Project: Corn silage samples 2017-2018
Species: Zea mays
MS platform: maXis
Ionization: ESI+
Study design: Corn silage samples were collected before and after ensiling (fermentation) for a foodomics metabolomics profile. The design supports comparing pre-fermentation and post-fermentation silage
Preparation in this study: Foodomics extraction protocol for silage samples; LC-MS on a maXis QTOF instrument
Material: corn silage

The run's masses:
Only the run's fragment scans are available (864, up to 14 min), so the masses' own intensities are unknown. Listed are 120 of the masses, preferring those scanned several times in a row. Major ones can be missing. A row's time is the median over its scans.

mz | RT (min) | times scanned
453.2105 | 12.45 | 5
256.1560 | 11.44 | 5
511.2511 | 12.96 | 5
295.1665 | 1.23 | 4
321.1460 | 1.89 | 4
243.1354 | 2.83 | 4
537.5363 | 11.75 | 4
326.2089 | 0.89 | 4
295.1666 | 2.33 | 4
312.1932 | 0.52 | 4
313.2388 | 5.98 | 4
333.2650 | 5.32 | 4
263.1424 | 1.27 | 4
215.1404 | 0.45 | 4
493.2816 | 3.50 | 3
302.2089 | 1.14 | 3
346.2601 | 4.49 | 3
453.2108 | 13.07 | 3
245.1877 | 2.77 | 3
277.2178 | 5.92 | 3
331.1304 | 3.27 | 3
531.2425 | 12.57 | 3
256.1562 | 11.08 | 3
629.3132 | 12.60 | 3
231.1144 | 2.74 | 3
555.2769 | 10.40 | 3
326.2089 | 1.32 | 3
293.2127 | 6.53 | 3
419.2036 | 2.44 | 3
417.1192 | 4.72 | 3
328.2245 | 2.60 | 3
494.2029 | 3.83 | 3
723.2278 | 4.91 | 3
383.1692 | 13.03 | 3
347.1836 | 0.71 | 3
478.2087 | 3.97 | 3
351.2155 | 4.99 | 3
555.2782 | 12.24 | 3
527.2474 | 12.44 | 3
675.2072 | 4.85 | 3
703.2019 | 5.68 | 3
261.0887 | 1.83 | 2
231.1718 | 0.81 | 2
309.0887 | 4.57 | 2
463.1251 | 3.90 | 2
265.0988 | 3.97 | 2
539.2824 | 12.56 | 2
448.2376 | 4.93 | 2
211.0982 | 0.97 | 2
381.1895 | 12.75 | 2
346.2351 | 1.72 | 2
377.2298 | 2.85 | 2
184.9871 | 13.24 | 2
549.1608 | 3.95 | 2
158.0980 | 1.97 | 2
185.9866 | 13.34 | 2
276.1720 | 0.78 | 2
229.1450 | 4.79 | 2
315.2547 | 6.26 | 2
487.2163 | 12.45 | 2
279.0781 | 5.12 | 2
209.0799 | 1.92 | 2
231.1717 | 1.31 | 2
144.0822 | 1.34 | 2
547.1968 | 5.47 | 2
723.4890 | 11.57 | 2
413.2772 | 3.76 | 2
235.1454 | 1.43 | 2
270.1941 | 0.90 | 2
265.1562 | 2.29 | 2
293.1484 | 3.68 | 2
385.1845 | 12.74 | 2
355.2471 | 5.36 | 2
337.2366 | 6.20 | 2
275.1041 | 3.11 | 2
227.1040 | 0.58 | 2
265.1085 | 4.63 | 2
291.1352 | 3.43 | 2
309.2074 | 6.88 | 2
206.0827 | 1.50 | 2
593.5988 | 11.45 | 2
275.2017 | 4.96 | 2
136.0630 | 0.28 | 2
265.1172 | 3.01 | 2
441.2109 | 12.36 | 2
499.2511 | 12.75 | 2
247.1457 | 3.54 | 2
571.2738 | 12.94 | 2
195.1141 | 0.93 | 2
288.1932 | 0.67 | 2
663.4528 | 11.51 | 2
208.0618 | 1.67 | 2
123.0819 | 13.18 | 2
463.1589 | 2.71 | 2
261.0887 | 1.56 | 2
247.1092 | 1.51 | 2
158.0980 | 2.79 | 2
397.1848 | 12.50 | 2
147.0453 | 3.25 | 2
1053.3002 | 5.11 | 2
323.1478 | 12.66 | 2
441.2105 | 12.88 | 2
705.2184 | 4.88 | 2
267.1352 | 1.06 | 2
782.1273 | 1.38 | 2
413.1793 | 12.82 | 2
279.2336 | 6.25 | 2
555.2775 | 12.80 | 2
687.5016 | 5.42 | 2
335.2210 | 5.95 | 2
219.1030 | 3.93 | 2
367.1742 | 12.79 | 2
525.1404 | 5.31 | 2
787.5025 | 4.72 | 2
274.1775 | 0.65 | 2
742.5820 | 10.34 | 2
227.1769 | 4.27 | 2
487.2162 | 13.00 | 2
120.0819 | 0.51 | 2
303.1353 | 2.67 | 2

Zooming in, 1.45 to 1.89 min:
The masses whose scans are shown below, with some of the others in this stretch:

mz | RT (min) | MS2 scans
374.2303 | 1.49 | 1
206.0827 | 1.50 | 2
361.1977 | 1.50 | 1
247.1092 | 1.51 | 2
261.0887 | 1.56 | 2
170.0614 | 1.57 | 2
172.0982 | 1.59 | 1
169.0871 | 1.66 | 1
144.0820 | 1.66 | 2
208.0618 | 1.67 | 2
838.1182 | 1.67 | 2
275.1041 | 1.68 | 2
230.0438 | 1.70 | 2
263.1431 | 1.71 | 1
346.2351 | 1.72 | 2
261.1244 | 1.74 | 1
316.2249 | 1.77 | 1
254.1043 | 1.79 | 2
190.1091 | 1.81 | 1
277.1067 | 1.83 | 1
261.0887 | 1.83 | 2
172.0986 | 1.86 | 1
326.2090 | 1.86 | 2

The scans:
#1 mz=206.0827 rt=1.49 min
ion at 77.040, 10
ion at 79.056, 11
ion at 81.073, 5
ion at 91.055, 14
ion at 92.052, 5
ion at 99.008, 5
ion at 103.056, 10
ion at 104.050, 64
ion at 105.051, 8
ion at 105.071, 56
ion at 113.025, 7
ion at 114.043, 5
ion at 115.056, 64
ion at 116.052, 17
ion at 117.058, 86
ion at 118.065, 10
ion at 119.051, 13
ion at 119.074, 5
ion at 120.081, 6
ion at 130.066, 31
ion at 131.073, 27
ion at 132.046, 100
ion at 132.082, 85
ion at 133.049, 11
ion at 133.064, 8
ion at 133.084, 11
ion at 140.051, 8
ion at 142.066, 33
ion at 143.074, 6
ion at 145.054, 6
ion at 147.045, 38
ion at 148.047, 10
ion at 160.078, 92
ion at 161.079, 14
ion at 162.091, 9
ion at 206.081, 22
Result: Ion C11H12NO3+, likely [M+H]+ of C11H11NO3; structure open.
Fragment ions:
  206.081 C11H12NO3+ (precursor)
  160.078 C10H10NO+ loss of CH2O2
  147.045 C9H7O2+ loss of C2H5NO
  142.066 C10H8N+ loss of CH2O2 + H2O
  140.051 C10H6N+
  132.082 C9H10N+ loss of C2H2O3
  132.046 C8H6NO+ loss of C3H6O2
  131.073 C9H9N+•
  130.066 C9H8N+ loss of C2H4O3
  120.081 C8H10N+ loss of C3H2O3
  117.058 C8H7N+•
  115.056 C9H7+ loss of C2H5NO3
  113.025 C5H5O3+ loss of C6H7N
  105.071 C8H9+
  104.050 C7H6N+
  103.056 C8H7+
  99.008 C4H3O3+
  91.055 C7H7+
  79.056 C6H7+
  77.040 C6H5+

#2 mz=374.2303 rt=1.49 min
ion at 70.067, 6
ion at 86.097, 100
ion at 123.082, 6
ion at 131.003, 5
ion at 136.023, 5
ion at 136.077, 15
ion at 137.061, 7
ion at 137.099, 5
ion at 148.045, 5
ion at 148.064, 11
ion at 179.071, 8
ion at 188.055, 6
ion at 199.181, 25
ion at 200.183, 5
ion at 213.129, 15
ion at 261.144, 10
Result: Low-mass fragments fit 123.082 C8H11O+, 86.097 C5H12N+. Possible markers: 86.097 (leucine or isoleucine immonium). Candidate ion formulas, none certain: C17H32N3O6+, score 0.21.

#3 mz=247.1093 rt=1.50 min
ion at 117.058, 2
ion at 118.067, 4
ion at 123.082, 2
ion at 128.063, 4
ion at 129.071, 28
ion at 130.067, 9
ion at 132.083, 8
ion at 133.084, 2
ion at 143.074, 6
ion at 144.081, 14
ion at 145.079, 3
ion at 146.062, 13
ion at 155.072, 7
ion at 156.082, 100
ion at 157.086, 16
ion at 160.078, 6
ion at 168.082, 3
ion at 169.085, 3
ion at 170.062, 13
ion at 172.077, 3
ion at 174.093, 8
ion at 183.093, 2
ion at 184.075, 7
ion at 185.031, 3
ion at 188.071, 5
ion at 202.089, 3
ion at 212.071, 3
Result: Ion C13H15N2O3+, likely [M+H]+ of C13H14N2O3; structure open.
Fragment ions:
  188.071 C11H10NO2+ loss of C2H5NO
  174.093 C11H12NO+ loss of C2H3NO2
  170.062 C11H8NO+ loss of C2H7NO2
  156.082 C11H10N+ loss of C2H5NO3
  155.072 C8H11O3+ loss of C5H4N2
  146.062 C9H8NO+
  129.071 C10H9+
  118.067 C8H8N+
Candidates for C13H14N2O3 [M+H]+, with the chance of each:
  O=C(O)C1Cc2c([nH]c3ccccc23)C(CO)N1, p=0.38
  3-(2-acetyl-1H-indol-3-yl)-2-aminopropanoic acid, CC(=O)c1[nH]c2ccccc2c1CC(N)C(=O)O, p=0.04
  3-(3-acetylindol-3-yl)-2-aminopropanoic acid, CC(=O)C1(CC(N)C(=O)O)C=Nc2ccccc21, p=0.03
  none of these, p=0.55

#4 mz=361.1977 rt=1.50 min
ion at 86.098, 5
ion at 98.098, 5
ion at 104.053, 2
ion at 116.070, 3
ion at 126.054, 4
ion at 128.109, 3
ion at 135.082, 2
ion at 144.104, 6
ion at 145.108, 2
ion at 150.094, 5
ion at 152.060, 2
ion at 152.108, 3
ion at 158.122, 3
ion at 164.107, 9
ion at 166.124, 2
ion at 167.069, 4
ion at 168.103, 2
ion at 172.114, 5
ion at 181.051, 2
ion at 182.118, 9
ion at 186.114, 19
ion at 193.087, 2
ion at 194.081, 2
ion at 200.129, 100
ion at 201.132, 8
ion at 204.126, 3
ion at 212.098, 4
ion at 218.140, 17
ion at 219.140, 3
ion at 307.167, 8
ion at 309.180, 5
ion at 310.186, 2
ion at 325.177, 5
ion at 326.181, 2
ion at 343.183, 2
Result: The ion is C16H29N2O7+.
Fragment ions:
  325.177 C16H25N2O5+ loss of 2 H2O
  307.167 C16H23N2O4+ loss of 3 H2O
  218.140 C10H20NO4+
  200.129 C10H18NO3+
  186.114 C9H16NO3+
  182.118 C10H16NO2+
  172.114 C12H14N+
  167.069 C4H11N2O5+
  144.104 C7H14NO2+
  98.098 C6H12N+
  86.098 C5H12N+

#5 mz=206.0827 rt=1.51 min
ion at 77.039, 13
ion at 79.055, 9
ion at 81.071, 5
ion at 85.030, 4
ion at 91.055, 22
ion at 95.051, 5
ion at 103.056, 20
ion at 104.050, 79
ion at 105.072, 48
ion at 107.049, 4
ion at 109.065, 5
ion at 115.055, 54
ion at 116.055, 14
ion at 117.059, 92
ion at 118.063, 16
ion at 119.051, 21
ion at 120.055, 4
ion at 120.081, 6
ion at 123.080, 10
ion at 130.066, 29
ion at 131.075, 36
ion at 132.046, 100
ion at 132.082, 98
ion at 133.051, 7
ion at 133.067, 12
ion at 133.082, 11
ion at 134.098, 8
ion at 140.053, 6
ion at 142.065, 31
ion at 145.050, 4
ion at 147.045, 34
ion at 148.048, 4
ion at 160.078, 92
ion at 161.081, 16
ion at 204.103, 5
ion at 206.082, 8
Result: Ion C11H12NO3+, likely [M+H]+ of C11H11NO3; structure open.
Fragment ions:
  206.082 C11H12NO3+ (precursor)
  160.078 C10H10NO+ loss of CH2O2
  147.045 C9H7O2+ loss of C2H5NO
  134.098 C9H12N+ loss of C2O3
  133.067 C9H9O+ loss of C2H3NO2
  132.082 C9H10N+ loss of C2H2O3
  132.046 C8H6NO+ loss of C3H6O2
  131.075 C9H9N+•
  130.066 C9H8N+ loss of C2H4O3
  120.081 C8H10N+ loss of C3H2O3
  119.051 C8H7O+ loss of C3H5NO2
  117.059 C8H7N+•
  115.055 C9H7+ loss of C2H5NO3
  109.065 C7H9O+ loss of C4H3NO2
  105.072 C8H9+
  104.050 C7H6N+
  103.056 C8H7+
  95.051 C6H7O+
  91.055 C7H7+
  85.030 C4H5O2+
  81.071 C6H9+
  79.055 C6H7+
  77.039 C6H5+

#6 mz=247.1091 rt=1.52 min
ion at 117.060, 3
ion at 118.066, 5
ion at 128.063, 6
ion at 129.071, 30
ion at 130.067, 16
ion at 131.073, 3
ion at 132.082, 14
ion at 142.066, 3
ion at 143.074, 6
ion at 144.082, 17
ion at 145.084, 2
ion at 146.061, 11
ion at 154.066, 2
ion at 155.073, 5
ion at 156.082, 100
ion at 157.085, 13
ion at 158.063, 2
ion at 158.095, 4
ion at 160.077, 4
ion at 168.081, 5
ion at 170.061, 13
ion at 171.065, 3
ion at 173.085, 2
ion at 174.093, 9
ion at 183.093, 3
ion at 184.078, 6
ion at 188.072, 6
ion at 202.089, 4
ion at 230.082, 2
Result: Ion C13H15N2O3+, likely [M+H]+ of C13H14N2O3; structure open.
Fragment ions:
  188.072 C11H10NO2+ loss of C2H5NO
  184.078 C12H10NO+ loss of CH5NO2
  174.093 C11H12NO+ loss of C2H3NO2
  170.061 C11H8NO+ loss of C2H7NO2
  160.077 C10H10NO+ loss of C3H5NO2
  156.082 C11H10N+ loss of C2H5NO3
  146.061 C9H8NO+
  144.082 C10H10N+
  132.082 C9H10N+
  130.067 C9H8N+
  129.071 C10H9+
  118.066 C8H8N+
Candidates for C13H14N2O3 [M+H]+, with the chance of each:
  O=C(O)C1Cc2c([nH]c3ccccc23)C(CO)N1, p=0.38
  3-(2-acetyl-1H-indol-3-yl)-2-aminopropanoic acid, CC(=O)c1[nH]c2ccccc2c1CC(N)C(=O)O, p=0.04
  3-(3-acetylindol-3-yl)-2-aminopropanoic acid, CC(=O)C1(CC(N)C(=O)O)C=Nc2ccccc21, p=0.03
  none of these, p=0.55

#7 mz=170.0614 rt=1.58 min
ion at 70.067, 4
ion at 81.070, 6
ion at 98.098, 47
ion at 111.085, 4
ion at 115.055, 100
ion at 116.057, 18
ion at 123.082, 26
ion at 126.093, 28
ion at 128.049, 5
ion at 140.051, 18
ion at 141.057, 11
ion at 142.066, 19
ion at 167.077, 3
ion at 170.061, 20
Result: Ion C11H8NO+, likely [M+H]+ of C11H7NO; structure open.
Fragment ions:
  170.061 C11H8NO+ (precursor)
  142.066 C10H8N+ loss of CO
  141.057 C10H7N+•
  140.051 C10H6N+ loss of CH2O
  115.055 C9H7+ loss of C2HNO
Candidates for C11H7NO [M+H]+, with the chance of each:
  isochromeno[4,3-b]pyrrole, c1ccc2c3nccc-3occ2c1, p=0.08
  isochromeno[3,4-c]pyrrole, c1ccc2c3cncc-3occ2c1, p=0.04
  none of these, p=0.88

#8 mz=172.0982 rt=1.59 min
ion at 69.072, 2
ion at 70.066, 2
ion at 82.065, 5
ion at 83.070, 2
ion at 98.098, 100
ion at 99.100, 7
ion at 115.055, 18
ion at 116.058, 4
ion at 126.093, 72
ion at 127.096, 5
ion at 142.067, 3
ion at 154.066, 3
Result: Ion C8H14NO3+, likely [M+H]+ of C8H13NO3; structure open.
Fragment ions:
  126.093 C7H12NO+ loss of CH2O2
  98.098 C6H12N+ loss of C2H2O3
  82.065 C5H8N+ loss of C3H6O3

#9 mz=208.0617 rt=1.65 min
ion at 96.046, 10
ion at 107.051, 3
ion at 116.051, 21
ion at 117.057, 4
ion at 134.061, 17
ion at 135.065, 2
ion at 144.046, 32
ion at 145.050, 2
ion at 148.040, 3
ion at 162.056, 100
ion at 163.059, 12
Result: Ion C10H10NO4+, likely [M+H]+ of C10H9NO4; structure open. Likely class: Indoles and derivatives.
Fragment ions:
  162.056 C9H8NO2+ loss of CH2O2
  144.046 C9H6NO+ loss of CH2O2 + H2O
  134.061 C8H8NO+ loss of C2H2O3
  116.051 C8H6N+ loss of C2H4O4
  96.046 C5H6NO+
Candidates for C10H9NO4 [M+H]+, with the chance of each:
  2-(7-hydroxy-2-oxo-1,3-dihydroindol-3-yl)acetic acid, O=C(O)CC1C(=O)Nc2c(O)cccc21, p=0.14
  2-(6-hydroxy-2-oxo-1,3-dihydroindol-3-yl)acetic acid, O=C(O)CC1C(=O)Nc2cc(O)ccc21, p=0.05
  2-(5-hydroxy-2-oxo-1,3-dihydroindol-3-yl)acetic acid, O=C(O)CC1C(=O)Nc2ccc(O)cc21 (in silico), p=0.03
  none of these, p=0.78

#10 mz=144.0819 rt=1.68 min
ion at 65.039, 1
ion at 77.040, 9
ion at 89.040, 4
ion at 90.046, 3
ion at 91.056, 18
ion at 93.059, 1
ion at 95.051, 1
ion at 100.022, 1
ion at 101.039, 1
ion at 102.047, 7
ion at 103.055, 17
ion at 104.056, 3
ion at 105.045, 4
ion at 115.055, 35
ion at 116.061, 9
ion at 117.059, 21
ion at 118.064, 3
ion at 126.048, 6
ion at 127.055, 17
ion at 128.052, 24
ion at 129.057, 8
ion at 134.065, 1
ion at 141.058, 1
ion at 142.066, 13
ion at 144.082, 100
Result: The ion is C10H10N+. Likely class: Indoles and derivatives.
Fragment ions:
  144.082 C10H10N+ (precursor)
  128.052 C9H6N+ loss of CH4
  127.055 C10H7+ loss of NH3
  126.048 C10H6+•
  117.059 C8H7N+•
  115.055 C9H7+ loss of CH3N
  103.055 C8H7+ loss of C2H3N
  102.047 C8H6+•
  91.056 C7H7+ loss of C3H3N
  89.040 C7H5+ loss of C3H5N
  77.040 C6H5+ loss of C4H5N

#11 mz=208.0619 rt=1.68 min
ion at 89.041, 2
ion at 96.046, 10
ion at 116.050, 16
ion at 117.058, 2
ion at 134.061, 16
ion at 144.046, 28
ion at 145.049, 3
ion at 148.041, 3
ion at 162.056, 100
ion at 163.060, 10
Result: Ion C10H10NO4+, likely [M+H]+ of C10H9NO4; structure open. Likely class: Indoles and derivatives.
Fragment ions:
  162.056 C9H8NO2+ loss of CH2O2
  144.046 C9H6NO+ loss of CH2O2 + H2O
  134.061 C8H8NO+ loss of C2H2O3
  116.050 C8H6N+ loss of C2H4O4
  96.046 C5H6NO+
Candidates for C10H9NO4 [M+H]+, with the chance of each:
  2-(7-hydroxy-2-oxo-1,3-dihydroindol-3-yl)acetic acid, O=C(O)CC1C(=O)Nc2c(O)cccc21, p=0.14
  2-(6-hydroxy-2-oxo-1,3-dihydroindol-3-yl)acetic acid, O=C(O)CC1C(=O)Nc2cc(O)ccc21, p=0.05
  2-(5-hydroxy-2-oxo-1,3-dihydroindol-3-yl)acetic acid, O=C(O)CC1C(=O)Nc2ccc(O)cc21 (in silico), p=0.03
  none of these, p=0.78

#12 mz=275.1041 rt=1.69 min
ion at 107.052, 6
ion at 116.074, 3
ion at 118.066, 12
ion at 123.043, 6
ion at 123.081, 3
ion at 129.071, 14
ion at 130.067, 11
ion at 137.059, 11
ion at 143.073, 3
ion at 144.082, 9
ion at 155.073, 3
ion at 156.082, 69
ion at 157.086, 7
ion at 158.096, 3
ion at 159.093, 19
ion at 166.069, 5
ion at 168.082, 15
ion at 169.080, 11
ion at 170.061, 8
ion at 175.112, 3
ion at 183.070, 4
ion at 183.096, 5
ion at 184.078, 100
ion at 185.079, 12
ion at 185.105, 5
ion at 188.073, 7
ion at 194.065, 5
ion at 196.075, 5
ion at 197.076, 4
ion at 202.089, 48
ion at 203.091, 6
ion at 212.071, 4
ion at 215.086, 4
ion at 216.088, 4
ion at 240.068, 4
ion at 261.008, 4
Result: Ion C14H15N2O4+, likely [M+H]+ of C14H14N2O4; structure open.
Fragment ions:
  240.068 C14H10NO3+ loss of H2O + NH3
  202.089 C12H12NO2+ loss of C2H3NO2
  188.073 C11H10NO2+ loss of C3H5NO2
  184.078 C12H10NO+ loss of C2H5NO3
  170.061 C11H8NO+
  168.082 C12H10N+
  159.093 C10H11N2+
  156.082 C11H10N+
  144.082 C10H10N+
  130.067 C9H8N+
  129.071 C10H9+
  118.066 C8H8N+

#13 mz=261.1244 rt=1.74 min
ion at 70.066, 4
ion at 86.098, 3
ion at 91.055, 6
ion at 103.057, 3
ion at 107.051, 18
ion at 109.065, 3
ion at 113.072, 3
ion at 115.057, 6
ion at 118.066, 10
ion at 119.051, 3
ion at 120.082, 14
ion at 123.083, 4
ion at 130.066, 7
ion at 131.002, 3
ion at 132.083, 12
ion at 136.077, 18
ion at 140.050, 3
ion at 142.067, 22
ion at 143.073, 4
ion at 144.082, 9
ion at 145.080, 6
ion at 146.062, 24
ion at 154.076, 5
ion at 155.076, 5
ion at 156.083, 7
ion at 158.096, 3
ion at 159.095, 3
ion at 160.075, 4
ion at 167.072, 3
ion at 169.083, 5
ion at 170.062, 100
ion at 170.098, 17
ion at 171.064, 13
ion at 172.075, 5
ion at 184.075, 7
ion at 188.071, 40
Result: The ion is C14H17N2O3+. Likely class: Carboxylic acids and derivatives.
Fragment ions:
  188.071 C11H10NO2+ loss of C3H7NO
  170.098 C12H12N+ loss of C2H5NO3
  170.062 C11H8NO+ loss of C3H9NO2
  156.083 C11H10N+
  146.062 C9H8NO+
  144.082 C10H10N+
  142.067 C10H8N+
  136.077 C8H10NO+
  132.083 C9H10N+
  130.066 C9H8N+
  120.082 C8H10N+
  118.066 C8H8N+
  107.051 C7H7O+
  91.055 C7H7+

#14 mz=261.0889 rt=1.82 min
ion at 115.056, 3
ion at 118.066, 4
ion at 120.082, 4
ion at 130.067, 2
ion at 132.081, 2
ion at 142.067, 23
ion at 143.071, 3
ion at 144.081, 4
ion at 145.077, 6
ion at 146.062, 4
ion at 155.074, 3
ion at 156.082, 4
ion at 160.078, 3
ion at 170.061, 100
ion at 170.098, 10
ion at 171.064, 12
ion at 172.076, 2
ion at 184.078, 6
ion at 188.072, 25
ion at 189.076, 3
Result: Tentatively O=C(O)C1Cc2c([nH]c3ccccc23)C(C(=O)O)N1 (C13H12N2O4, [M+H]+).
Fragment ions:
  188.072 C11H10NO2+ loss of C2H3NO2
  184.078 C12H10NO+ loss of CH3NO3
  170.098 C12H12N+ loss of CHNO4
  170.061 C11H8NO+ loss of C2H5NO3
  146.062 C9H8NO+
  145.077 C9H9N2+
  144.081 C10H10N+
  142.067 C10H8N+
Candidates for C13H12N2O4 [M+H]+, with the chance of each:
  O=C(O)C1Cc2c([nH]c3ccccc23)C(C(=O)O)N1, p=0.57
  none of these, p=0.43

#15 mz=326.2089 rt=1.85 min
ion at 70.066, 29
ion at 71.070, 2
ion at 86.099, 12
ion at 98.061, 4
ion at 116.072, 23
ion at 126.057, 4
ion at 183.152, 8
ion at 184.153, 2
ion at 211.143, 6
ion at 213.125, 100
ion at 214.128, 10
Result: [M+H]+ of C16H27N3O4; a weak lead is Ile-Pro-Pro, CCC(C)C(N)C(=O)N1CCCC1C(=O)N1CCCC1C(=O)O or something close to it. Likely class: Polypeptides.
Fragment ions:
  213.125 C10H17N2O3+
  183.152 C10H19N2O+
  116.072 C5H10NO2+
  98.061 C5H8NO+
  70.066 C4H8N+
Candidates for C16H27N3O4 [M+H]+, with the chance of each:
  Ile-Pro-Pro, CCC(C)C(N)C(=O)N1CCCC1C(=O)N1CCCC1C(=O)O, p=0.34
  Leu-Pro-Pro, CC(C)CC(N)C(=O)N1CCCC1C(=O)N1CCCC1C(=O)O, p=0.30
  none of these, p=0.36

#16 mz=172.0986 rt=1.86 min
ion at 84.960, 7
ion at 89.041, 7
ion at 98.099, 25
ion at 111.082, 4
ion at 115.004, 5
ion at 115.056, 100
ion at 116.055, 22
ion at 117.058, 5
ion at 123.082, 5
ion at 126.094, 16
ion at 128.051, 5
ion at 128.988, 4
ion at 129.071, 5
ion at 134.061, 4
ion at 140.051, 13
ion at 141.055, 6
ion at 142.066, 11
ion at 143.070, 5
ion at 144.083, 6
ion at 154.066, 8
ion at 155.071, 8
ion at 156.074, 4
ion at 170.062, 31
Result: Tentative composition C8H14NO3+. The call may need more than this one scan. Some main peaks are unassigned, so the spectrum may be mixed.

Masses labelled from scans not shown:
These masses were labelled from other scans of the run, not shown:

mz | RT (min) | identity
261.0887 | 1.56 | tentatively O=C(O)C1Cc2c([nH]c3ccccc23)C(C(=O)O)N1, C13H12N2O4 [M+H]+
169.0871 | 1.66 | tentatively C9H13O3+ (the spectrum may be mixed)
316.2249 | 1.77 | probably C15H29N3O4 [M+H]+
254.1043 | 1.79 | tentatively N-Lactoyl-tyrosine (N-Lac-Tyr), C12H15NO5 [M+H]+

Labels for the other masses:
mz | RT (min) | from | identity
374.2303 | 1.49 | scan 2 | unassigned
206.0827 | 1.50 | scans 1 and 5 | probably C11H11NO3 [M+H]+
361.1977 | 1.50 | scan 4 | C16H29N2O7+
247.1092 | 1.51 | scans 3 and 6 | probably C13H14N2O3 [M+H]+
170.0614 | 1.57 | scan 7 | probably C11H7NO [M+H]+
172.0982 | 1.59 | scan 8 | probably C8H13NO3 [M+H]+
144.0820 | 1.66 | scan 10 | C10H10N+
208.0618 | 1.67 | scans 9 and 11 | probably C10H9NO4 [M+H]+
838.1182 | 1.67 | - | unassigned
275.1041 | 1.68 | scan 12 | probably C14H14N2O4 [M+H]+
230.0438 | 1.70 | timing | probably [M+Na]+ of the molecule that gives 208.0618 (C10H9NO4)
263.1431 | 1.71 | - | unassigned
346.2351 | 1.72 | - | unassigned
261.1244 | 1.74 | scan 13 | C14H17N2O3+
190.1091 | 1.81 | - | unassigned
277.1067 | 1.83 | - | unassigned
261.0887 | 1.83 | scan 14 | tentatively O=C(O)C1Cc2c([nH]c3ccccc23)C(C(=O)O)N1, C13H12N2O4 [M+H]+
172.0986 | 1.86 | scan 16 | tentatively C8H14NO3+ (the spectrum may be mixed)
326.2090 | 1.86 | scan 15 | tentatively Ile-Pro-Pro or an isomer, C16H27N3O4 [M+H]+

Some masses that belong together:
- At 1.67 min, 2 masses probably come from one molecule, C10H9NO4: 208.0618 [M+H]+ and 230.0438 [M+Na]+.